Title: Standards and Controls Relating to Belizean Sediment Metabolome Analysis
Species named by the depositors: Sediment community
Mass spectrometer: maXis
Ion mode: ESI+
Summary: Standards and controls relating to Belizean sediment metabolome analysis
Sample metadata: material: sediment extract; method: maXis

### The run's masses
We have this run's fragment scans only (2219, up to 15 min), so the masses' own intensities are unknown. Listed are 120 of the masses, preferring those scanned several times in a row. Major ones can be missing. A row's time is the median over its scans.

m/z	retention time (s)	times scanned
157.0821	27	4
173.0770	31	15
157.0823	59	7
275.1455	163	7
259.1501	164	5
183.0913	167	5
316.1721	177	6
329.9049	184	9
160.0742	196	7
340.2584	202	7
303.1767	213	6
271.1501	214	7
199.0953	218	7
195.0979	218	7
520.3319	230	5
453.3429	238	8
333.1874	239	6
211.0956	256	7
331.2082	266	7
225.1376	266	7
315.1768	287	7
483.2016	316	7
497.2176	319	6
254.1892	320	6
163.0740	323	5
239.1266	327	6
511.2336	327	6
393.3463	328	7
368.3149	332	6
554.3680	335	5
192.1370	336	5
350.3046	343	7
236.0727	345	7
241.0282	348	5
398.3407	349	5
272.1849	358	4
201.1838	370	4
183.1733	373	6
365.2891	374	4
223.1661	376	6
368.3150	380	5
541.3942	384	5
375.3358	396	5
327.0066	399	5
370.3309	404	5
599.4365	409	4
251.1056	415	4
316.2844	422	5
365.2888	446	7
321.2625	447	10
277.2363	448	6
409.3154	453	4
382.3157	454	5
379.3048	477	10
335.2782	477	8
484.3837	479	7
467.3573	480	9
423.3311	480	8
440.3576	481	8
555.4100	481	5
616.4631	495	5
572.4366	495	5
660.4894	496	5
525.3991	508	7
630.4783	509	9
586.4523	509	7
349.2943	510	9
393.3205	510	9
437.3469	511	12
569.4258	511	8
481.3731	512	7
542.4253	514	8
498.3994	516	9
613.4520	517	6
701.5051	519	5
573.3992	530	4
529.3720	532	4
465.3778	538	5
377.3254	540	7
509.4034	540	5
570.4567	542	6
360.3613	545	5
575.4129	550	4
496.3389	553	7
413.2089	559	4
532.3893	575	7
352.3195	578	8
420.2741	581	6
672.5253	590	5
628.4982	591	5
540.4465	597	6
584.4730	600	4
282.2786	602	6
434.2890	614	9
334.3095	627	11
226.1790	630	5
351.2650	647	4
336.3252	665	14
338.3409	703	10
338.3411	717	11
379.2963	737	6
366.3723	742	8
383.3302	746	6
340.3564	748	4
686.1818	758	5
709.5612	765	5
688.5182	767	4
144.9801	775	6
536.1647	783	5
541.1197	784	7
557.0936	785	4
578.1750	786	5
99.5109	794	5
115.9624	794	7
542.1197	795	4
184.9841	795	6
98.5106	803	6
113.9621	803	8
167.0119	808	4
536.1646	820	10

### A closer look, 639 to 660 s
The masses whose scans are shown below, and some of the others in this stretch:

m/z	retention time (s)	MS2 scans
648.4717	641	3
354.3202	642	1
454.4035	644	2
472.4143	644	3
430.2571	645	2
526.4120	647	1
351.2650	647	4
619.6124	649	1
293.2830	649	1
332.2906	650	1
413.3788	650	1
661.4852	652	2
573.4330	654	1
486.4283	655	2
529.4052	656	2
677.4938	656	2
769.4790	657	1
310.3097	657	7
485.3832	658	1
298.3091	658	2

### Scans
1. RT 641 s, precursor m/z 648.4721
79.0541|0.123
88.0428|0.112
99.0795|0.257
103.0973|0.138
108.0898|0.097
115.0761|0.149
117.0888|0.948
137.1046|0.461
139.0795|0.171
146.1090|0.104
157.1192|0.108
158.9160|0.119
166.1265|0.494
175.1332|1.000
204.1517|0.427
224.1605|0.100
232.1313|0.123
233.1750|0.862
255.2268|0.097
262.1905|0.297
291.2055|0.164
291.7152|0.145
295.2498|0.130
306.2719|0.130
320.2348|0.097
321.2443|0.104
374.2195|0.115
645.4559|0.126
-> Fragments with one fitting formula: 103.0973 C3H11N4+, 99.0795 C6H11O+, 79.0541 C6H7+.

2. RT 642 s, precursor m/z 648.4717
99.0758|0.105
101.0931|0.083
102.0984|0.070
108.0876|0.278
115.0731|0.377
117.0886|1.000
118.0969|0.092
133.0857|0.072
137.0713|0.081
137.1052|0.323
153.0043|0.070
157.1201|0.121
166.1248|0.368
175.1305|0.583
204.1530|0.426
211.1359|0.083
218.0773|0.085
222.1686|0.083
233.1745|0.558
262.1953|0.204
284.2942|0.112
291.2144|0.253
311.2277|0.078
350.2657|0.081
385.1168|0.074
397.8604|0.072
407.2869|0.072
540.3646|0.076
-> Fragments with one fitting formula: 118.0969 C4H12N3O+.

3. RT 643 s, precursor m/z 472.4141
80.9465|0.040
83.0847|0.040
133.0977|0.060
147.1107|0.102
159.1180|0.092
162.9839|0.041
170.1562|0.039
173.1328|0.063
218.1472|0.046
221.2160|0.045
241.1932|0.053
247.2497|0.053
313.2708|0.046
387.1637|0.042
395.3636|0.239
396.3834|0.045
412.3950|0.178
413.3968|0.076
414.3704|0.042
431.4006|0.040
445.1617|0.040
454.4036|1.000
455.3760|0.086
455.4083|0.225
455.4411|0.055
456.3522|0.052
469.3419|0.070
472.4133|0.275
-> Ion formula probably C31H54NO2+.

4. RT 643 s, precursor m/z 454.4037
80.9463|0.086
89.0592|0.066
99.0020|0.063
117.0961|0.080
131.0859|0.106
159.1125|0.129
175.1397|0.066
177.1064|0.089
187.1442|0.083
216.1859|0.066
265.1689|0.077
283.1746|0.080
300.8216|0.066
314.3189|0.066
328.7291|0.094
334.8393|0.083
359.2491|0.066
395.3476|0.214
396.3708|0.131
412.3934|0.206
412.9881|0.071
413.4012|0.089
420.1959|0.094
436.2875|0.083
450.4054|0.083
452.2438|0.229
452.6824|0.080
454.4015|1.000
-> Ion formula probably C31H52NO+. Another ion of the same compound would help confirm this.

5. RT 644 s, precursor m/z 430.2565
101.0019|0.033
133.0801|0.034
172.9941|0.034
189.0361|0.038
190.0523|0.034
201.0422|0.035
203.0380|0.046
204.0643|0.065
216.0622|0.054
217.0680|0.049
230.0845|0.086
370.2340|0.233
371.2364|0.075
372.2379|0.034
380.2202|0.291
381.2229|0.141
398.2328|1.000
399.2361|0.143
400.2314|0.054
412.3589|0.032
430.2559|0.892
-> Ion formula probably C25H36NO5+. A better scan would help confirm this.

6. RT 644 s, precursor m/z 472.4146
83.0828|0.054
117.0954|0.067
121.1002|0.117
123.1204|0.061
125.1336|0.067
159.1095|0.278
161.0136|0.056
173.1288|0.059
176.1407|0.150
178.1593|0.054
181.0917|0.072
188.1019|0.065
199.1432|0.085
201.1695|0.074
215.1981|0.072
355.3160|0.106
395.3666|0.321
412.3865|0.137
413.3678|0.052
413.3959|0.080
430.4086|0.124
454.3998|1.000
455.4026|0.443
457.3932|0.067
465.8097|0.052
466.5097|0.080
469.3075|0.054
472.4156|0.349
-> Ion formula probably C31H54NO2+.

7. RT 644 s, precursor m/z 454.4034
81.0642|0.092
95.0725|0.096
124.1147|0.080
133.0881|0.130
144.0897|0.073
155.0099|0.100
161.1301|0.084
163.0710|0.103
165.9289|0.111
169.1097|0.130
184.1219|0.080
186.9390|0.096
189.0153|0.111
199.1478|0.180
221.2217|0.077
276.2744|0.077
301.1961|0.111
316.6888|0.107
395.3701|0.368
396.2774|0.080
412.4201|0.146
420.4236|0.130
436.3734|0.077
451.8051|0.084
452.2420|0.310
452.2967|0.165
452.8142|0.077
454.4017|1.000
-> Ion formula probably C31H52NO+. Another ion of the same compound would help confirm this.

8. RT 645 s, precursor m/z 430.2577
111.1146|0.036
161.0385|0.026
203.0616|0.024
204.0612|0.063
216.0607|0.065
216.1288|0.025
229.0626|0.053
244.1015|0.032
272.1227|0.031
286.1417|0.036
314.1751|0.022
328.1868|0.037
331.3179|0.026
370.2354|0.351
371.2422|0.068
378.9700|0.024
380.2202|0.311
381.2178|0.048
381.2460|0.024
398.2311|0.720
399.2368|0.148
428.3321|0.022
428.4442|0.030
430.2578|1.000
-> Ion formula probably C25H36NO5+.
Assigned peaks: m/z 229.0626 C17H9O+; m/z 286.1417 C17H20NO3+; m/z 370.2354 C23H32NO3+ (loss of C2H4O2); m/z 380.2202 C24H30NO3+; m/z 398.2311 C24H32NO4+ (loss of CH4O); m/z 430.2578 C25H36NO5+ (precursor)

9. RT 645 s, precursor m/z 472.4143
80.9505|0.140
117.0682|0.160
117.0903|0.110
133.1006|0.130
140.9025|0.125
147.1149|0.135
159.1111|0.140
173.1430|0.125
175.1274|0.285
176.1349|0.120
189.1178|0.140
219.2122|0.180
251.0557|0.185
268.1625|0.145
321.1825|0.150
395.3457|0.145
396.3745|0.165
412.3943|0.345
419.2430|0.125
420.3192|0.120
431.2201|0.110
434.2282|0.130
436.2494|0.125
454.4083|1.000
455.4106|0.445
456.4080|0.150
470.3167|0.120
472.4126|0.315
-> Ion formula probably C31H54NO2+. A better scan would help confirm this.

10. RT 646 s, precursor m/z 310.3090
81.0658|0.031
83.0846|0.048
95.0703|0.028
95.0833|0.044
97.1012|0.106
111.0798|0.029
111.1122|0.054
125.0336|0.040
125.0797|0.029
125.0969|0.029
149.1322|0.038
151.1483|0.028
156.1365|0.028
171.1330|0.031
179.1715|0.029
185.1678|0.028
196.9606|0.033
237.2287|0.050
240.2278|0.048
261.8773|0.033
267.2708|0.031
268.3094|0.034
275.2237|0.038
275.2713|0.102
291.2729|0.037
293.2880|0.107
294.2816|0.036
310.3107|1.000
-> Mass differences fit H2O + NH3 to 275.2713. Fragments with one fitting formula: 111.0798 C7H11O+, 97.1012 C7H13+, 83.0846 C6H11+.

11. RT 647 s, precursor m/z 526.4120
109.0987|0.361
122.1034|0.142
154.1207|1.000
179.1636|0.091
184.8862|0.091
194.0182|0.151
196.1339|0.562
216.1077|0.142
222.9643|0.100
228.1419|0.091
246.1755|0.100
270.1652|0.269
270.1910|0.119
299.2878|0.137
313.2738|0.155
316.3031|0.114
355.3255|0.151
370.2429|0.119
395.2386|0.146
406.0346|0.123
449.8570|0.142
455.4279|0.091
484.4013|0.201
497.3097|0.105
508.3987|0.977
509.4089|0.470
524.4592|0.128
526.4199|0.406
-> Mass differences fit H2O to 508.3987.

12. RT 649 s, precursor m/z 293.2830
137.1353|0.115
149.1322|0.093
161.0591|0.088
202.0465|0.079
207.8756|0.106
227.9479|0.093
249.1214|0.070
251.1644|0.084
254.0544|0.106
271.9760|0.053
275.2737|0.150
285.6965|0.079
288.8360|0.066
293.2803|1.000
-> Ion formula probably C20H37O+. Another ion of the same compound would help confirm this.

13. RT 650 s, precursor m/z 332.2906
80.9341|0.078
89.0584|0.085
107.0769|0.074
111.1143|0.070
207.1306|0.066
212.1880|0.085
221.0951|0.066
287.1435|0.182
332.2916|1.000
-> Ion formula probably C20H39NNaO+. Another ion of the same compound would help confirm this.

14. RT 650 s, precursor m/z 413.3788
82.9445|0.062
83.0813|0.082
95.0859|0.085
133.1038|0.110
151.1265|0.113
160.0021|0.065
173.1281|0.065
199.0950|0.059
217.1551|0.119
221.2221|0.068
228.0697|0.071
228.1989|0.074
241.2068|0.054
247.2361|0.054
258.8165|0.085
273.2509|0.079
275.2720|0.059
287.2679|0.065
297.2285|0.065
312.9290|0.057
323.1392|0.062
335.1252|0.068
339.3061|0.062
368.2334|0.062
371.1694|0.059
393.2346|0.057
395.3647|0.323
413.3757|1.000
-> Ion formula probably C29H49O+. A better scan would help confirm this.

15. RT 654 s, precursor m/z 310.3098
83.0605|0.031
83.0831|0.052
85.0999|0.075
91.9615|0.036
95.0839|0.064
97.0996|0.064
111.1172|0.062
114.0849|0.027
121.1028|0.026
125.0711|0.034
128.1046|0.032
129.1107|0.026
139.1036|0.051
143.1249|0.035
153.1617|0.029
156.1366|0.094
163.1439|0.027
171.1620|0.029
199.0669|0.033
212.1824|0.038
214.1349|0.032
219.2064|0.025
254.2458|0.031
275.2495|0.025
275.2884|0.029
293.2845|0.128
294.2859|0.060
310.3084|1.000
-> Ion formula probably C20H40NO+.

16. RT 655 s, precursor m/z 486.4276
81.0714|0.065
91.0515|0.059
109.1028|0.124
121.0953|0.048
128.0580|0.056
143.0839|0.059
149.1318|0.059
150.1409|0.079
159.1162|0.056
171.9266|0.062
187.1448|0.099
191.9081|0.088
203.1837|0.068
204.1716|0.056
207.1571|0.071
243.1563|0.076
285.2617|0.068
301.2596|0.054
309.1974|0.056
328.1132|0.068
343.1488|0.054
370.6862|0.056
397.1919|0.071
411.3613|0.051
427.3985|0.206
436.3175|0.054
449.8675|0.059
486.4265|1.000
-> Ion formula probably C32H56NO2+. A better scan would help confirm this.

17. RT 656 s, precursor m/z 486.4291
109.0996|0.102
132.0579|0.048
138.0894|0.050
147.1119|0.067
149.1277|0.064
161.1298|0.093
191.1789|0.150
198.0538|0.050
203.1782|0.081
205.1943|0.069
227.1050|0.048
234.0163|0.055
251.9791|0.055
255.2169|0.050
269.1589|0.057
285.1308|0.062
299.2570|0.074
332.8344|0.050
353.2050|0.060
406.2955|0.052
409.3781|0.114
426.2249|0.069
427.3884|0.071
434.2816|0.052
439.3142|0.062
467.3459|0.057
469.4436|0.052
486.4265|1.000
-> Ion formula probably C32H56NO2+.

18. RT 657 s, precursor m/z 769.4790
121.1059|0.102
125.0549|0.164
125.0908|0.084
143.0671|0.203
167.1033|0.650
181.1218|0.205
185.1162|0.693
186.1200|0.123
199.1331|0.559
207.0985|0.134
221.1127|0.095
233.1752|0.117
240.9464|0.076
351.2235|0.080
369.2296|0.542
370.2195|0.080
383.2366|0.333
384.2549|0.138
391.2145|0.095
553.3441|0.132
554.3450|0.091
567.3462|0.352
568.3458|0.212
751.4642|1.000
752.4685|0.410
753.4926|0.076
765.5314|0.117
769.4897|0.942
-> Mass differences fit H2O to 751.4642.

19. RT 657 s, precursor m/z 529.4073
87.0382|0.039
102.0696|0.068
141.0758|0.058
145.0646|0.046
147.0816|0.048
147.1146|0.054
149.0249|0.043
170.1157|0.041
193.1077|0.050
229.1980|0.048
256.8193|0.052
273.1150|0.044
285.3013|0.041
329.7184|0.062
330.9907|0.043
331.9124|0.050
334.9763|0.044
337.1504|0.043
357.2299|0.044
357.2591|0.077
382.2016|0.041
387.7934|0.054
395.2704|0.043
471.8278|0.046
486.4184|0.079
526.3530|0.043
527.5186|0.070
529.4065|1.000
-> Ion formula probably C28H58NaO7+. Another ion of the same compound would help confirm this.

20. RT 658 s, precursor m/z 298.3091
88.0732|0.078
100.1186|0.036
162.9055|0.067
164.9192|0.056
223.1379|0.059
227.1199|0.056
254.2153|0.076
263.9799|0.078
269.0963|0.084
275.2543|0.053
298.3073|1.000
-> Ion formula probably C19H40NO+.

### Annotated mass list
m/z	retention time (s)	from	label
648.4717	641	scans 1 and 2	unlabelled
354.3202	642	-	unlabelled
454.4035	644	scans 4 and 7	tentatively C31H52NO+
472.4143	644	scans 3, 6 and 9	tentatively C31H54NO2+
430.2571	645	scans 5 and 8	tentatively C25H36NO5+
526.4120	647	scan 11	unlabelled
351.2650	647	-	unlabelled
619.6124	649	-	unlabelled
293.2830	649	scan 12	tentatively C20H37O+
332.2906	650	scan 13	tentatively C20H39NNaO+
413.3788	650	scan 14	tentatively C29H49O+
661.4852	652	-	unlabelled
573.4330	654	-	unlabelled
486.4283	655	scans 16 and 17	tentatively C32H56NO2+
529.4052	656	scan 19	tentatively C28H58NaO7+
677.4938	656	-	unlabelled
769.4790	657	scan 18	unlabelled
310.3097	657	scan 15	tentatively C20H40NO+
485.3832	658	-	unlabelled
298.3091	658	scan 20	tentatively C19H40NO+